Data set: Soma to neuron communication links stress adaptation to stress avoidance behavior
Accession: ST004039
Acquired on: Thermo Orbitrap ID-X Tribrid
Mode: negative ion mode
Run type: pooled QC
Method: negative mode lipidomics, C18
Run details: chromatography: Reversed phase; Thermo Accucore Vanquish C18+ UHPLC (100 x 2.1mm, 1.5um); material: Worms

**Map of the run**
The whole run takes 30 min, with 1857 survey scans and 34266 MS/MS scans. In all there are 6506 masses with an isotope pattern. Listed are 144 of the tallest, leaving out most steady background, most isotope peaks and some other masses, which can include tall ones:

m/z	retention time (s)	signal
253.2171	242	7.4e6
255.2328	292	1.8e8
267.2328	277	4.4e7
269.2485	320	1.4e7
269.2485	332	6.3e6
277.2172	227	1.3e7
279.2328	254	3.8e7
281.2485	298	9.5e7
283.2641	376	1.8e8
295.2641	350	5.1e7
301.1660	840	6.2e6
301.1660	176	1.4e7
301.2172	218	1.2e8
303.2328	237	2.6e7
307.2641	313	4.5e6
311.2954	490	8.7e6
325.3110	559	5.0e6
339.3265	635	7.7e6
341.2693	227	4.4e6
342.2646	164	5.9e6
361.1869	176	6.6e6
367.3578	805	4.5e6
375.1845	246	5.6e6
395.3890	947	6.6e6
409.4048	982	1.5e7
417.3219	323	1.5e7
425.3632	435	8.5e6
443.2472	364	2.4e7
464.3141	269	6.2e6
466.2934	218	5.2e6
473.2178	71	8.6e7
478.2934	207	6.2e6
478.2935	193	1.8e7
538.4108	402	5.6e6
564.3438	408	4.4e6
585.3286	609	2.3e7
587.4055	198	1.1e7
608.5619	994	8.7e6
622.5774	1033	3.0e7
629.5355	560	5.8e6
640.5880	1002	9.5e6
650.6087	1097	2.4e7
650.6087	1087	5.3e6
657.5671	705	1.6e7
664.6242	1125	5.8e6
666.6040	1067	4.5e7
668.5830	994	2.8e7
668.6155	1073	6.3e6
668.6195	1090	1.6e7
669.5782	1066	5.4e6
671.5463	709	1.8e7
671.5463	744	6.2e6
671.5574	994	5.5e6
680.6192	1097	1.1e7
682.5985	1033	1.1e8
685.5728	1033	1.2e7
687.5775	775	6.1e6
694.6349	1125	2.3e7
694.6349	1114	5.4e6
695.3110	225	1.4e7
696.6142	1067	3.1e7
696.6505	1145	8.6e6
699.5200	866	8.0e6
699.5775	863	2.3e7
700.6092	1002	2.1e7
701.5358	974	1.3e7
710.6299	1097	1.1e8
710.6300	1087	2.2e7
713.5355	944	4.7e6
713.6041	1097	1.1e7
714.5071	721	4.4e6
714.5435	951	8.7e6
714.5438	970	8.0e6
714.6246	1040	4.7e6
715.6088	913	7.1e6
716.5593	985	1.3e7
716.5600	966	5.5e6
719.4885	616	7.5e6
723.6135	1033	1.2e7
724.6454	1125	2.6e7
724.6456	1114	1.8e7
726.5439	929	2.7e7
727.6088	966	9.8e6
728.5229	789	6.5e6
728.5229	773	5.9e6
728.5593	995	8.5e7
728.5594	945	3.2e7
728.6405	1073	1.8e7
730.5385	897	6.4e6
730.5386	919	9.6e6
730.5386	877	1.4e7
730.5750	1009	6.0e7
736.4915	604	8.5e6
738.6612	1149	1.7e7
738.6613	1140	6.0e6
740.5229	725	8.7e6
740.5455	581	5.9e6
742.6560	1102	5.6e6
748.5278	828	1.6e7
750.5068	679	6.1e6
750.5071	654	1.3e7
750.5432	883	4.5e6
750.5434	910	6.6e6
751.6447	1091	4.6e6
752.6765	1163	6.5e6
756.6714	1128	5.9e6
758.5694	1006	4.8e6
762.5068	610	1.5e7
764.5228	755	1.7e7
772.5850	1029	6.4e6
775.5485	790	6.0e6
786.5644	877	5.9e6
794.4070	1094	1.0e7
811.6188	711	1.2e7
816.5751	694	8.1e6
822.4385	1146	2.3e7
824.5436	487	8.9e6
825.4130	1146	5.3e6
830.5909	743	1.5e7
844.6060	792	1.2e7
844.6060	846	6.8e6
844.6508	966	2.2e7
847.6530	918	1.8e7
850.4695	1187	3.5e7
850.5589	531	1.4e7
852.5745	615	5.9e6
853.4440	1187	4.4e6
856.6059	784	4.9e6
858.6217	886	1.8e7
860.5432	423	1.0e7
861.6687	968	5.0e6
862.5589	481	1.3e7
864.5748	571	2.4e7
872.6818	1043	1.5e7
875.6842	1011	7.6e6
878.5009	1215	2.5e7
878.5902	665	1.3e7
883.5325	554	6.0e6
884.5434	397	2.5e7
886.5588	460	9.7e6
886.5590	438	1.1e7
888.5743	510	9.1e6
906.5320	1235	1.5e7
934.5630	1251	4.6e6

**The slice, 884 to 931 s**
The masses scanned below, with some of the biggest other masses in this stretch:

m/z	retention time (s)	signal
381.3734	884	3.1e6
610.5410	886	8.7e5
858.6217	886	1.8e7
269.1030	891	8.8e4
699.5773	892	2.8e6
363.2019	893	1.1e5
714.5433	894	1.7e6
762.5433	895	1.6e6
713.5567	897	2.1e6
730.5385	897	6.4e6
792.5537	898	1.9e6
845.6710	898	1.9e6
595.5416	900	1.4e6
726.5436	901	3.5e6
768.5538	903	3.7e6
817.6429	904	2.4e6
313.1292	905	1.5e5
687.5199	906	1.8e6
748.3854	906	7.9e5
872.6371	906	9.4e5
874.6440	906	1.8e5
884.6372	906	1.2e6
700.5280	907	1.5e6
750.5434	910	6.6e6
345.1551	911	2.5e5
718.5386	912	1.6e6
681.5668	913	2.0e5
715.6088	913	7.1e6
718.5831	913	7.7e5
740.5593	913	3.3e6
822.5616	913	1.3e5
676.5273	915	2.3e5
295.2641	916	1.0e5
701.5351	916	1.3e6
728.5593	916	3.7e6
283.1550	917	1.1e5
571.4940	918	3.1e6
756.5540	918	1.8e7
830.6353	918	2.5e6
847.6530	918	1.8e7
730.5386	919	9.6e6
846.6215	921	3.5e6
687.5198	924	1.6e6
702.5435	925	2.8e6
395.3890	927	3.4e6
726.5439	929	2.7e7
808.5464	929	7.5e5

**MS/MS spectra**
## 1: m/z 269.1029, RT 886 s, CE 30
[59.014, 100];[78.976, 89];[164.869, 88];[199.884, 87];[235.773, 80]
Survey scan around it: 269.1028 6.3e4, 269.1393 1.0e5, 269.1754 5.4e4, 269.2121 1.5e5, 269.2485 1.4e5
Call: Best ion formula, uncertain: C13H17O6-. A better scan would help confirm this. The spectrum may be mixed.

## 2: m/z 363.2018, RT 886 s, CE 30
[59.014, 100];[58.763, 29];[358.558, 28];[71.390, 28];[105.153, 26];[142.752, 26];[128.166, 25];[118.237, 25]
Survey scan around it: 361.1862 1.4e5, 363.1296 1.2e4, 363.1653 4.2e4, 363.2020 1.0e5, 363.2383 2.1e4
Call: Composition C17H31O8-; not identified further. A better scan would help confirm this. Much of the strong signal is not assigned to this ion.

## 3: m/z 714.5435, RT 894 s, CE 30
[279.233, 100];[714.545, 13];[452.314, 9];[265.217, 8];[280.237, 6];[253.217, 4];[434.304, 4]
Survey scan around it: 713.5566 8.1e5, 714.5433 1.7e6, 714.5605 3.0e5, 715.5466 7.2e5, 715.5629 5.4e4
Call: Composition C40H77NO7P-; not identified further. (p = 1.00). Likely class: Glycerophospholipids.
Assigned peaks: 253.217: C16H29O2-; 265.217: C17H29O2-; 279.233: C18H31O2-; 452.314: C22H47NO6P-; 714.545: C40H77NO7P- (precursor)

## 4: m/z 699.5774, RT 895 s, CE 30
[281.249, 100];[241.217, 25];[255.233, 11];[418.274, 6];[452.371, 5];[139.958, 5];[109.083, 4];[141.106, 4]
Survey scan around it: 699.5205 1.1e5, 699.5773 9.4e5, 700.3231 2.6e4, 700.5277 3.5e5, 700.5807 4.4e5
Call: Precursor ion composition C41H79O8-; no structure assigned.
Assigned peaks: 241.217: C15H29O2-; 255.233: C16H31O2-; 281.249: C18H33O2-

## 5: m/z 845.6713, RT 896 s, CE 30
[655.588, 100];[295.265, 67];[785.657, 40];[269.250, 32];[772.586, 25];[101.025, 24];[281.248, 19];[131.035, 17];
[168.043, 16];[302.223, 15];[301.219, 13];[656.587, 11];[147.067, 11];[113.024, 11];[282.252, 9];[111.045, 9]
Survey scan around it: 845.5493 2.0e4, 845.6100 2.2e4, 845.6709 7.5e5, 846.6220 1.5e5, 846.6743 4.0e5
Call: Lipid: SM 41:1;O2 (C46H93N2O6P, [M+HCOO]-). Only the total of carbons and double bonds is known.
Assigned peaks: 101.025: C4H5O3-; 111.045: C6H7O2-; 113.024: C5H5O3-; 131.035: C5H7O4-; 147.067: C6H11O4-; 168.043: C4H11NO4P-; 281.248: C18H33O2-; 295.265: C19H35O2-; 772.586: C43H83NO8P- (C4H11N lost)

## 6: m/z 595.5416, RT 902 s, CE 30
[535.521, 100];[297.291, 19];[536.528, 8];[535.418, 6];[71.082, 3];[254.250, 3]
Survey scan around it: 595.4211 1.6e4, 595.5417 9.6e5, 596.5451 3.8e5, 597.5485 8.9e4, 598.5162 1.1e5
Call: C36H71N2O4-; most likely C34H68N2O2 as [M+CH3COO]-. No structure assigned. (p = 0.97). Likely class: Fatty Acyls.
Candidates for C34H68N2O2 [M+CH3COO]-, with the chance of each: N-[2-(hexadecanoylamino)ethyl]hexadecanamide, CCCCCCCCCCCCCCCC(=O)NCCNC(=O)CCCCCCCCCCCCCCC (0.50); N-[4-(tetradecanoylamino)butyl]hexadecanamide, CCCCCCCCCCCCCCCC(=O)NCCCCNC(=O)CCCCCCCCCCCCC (0.05); other (0.45)
Assigned peaks: 297.291: C18H37N2O-; 535.521: C34H67N2O2- (C2H4O2 lost)

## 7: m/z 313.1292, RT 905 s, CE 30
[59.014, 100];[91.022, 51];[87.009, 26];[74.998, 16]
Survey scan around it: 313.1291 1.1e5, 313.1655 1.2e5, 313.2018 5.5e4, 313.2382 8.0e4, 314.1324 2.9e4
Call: Composition C15H21O7-; not identified further. This ion alone may not settle the call. (p = 0.91).
Assigned peaks: 59.014: C2H3O2-; 87.009: C3H3O3-

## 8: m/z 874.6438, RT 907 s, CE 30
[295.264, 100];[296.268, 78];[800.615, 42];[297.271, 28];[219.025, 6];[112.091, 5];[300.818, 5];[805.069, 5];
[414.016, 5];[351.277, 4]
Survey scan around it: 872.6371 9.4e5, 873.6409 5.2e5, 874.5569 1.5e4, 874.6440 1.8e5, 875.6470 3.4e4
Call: Best ion formula, uncertain: C48H91NO10P-. The selected precursor is its M+2 isotope peak.

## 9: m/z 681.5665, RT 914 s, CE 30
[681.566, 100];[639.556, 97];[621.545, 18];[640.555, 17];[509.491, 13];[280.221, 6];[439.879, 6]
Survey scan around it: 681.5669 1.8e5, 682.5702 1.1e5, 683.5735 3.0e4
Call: Composition C41H77O7-; not identified further. (p = 0.96).
Assigned peaks: 621.545: C39H73O5- (C2H4O2 lost); 639.556: C39H75O6- (C2H2O lost); 681.566: C41H77O7- (precursor)

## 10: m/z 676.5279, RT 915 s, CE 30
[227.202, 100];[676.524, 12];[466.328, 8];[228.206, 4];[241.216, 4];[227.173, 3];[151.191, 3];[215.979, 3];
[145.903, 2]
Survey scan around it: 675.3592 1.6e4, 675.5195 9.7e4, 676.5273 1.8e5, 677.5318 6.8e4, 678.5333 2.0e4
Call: Lipid PE O-32:0 (C37H76NO7P, [M-H]-); chains and positions are not fixed. (p = 0.95).
Assigned peaks: 227.202: C14H27O2-; 241.216: C15H29O2-; 676.524: C37H75NO7P- (precursor)

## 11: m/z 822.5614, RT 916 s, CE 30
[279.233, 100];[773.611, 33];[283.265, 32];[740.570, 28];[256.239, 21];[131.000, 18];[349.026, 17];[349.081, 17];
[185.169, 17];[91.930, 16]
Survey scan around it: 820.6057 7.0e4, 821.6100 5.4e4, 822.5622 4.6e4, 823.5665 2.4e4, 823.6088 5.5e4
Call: Best ion formula, uncertain: C44H82NNaO9P-. This ion alone may not settle the call.

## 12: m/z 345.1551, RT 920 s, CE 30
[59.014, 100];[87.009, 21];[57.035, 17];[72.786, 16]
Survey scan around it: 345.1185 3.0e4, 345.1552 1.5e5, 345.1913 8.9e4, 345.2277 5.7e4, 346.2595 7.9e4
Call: Composition C16H25O8-; not identified further. (p = 0.97) The spectrum may be mixed.
Assigned peaks: 57.035: C3H5O-; 59.014: C2H3O2-; 87.009: C3H3O3-

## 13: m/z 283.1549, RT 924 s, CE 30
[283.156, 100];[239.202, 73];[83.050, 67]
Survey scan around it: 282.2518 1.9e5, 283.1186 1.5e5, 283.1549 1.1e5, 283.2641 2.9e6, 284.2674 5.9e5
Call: Best ion formula, uncertain: C15H23O5-. A better scan would help confirm this. The spectrum may be mixed.

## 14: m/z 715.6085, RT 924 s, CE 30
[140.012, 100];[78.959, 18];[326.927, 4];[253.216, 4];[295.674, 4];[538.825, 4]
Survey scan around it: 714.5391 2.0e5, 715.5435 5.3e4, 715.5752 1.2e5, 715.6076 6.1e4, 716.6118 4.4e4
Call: C42H83O8-; most likely C40H80O6 as [M+CH3COO]-. No structure assigned. A better scan would help confirm this. (p = 0.70) The spectrum may be mixed.
Assigned peaks: 140.012: C6H4O4-•

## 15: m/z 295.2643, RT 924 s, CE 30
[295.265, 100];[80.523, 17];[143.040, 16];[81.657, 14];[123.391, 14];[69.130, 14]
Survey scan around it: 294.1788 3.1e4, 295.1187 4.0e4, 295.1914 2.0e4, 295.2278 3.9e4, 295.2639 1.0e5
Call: Composition C19H35O2-; not identified further. Possibly formed in the source. The spectrum may be mixed.

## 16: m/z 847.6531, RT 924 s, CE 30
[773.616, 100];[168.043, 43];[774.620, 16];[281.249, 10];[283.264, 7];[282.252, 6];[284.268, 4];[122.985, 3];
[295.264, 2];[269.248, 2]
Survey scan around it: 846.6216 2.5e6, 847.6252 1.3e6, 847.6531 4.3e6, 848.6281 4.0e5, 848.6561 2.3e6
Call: Likely the lipid SM 39:1;O3 (C44H89N2O7P, [M+CH3COO]-). (p = 0.89).
Assigned peaks: 168.043: C4H11NO4P-; 281.249: C18H33O2-; 283.264: C18H35O2-; 773.616: C43H86N2O7P- (C3H6O2 lost)

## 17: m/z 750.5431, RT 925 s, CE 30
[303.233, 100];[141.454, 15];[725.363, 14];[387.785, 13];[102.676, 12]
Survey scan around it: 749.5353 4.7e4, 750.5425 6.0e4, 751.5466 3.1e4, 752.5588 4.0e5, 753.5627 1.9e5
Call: C43H77NO7P-; most likely C43H78NO7P as [M-H]-. No structure assigned. (p = 0.74). Likely class: Glycerophospholipids.
Assigned peaks: 303.233: C20H31O2-

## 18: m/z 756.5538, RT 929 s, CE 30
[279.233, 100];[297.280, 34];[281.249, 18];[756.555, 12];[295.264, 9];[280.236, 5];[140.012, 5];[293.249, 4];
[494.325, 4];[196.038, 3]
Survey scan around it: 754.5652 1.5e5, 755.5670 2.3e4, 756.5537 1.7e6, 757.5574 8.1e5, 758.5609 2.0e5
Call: Fragments are those of a phosphatidylethanolamine. Mass fits PE 18:2_19:0, C42H80NO8P, as [M-H]-. Chain lengths come from the fragments; sn-positions and double-bond positions are open.
Assigned peaks: 140.012: C2H7NO4P-; 279.233: C18H31O2-; 281.249: C18H33O2-; 293.249: C19H33O2-; 295.264: C19H35O2-; 297.280: C19H37O2-; 494.325: C24H49NO7P-; 756.555: C42H79NO8P- (precursor)

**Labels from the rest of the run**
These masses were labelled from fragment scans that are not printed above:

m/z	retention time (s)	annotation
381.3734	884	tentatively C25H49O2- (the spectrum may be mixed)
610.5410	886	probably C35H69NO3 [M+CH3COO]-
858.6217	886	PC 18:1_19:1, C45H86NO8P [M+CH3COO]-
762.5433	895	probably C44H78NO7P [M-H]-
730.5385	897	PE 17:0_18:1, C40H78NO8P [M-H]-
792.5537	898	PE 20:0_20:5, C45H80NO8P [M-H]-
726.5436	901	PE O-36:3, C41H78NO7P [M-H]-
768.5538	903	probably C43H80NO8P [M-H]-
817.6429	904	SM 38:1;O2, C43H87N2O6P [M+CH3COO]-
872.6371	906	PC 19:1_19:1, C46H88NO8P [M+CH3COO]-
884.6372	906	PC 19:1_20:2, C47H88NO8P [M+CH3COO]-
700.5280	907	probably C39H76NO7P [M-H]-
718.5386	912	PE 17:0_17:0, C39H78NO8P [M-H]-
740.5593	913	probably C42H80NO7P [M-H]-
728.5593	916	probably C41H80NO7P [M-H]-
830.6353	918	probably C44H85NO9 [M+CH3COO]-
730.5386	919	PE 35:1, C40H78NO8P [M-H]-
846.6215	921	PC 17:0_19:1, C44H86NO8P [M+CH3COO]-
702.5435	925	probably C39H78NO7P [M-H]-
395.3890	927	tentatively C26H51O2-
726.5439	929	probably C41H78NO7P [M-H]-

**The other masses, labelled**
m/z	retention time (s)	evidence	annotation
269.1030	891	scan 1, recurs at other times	tentatively C13H17O6- (the spectrum may be mixed) (perhaps background, or a peak's tail)
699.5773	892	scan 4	C41H79O8-
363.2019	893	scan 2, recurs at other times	probably C17H31O8- (the spectrum may be mixed) (perhaps background, or a peak's tail)
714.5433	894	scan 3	C40H77NO7P-
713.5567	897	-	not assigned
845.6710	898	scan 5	SM 41:1;O2, C46H93N2O6P [M+HCOO]-
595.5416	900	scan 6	probably C34H68N2O2 [M+CH3COO]-
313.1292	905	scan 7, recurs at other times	probably C15H21O7- (perhaps background, or a peak's tail)
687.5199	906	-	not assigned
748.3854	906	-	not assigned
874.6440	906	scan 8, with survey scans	probably an isotope peak of 872.6371
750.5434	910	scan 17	probably C43H78NO7P [M-H]-
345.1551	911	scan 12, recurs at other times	C16H25O8- (the spectrum may be mixed) (perhaps background, or a peak's tail)
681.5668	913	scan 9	C41H77O7-
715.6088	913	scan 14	probably C40H80O6 [M+CH3COO]- (the spectrum may be mixed)
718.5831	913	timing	probably [M+NO3]- of the molecule that gives 715.6088 (C40H80O6)
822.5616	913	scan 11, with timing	probably [M-H+CH3COONa]- of the molecule that gives 740.5593 (C42H80NO7P)
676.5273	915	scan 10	PE O-32:0, C37H76NO7P [M-H]-
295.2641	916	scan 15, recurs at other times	probably C19H35O2- (the spectrum may be mixed) (perhaps background, or a peak's tail)
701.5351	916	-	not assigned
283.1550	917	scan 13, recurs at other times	tentatively C15H23O5- (the spectrum may be mixed) (perhaps background, or a peak's tail)
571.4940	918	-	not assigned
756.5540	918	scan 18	PE 18:2_19:0, C42H80NO8P [M-H]-
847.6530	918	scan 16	likely SM 39:1;O3, C44H89N2O7P [M+CH3COO]-
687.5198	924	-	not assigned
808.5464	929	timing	probably [M-H+CH3COONa]- of the molecule that gives 726.5439 (C41H78NO7P)

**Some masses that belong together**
- At 913 s, 2 masses probably come from one molecule, C40H80O6: 715.6088 [M+CH3COO]- and 718.5831 [M+NO3]-.
- At 913 s, 2 masses probably come from one molecule, C42H80NO7P: 740.5593 [M-H]- and 822.5616 [M-H+CH3COONa]-.
- At 929 s, 2 masses probably come from one molecule, C41H78NO7P: 726.5439 [M-H]- and 808.5464 [M-H+CH3COONa]-.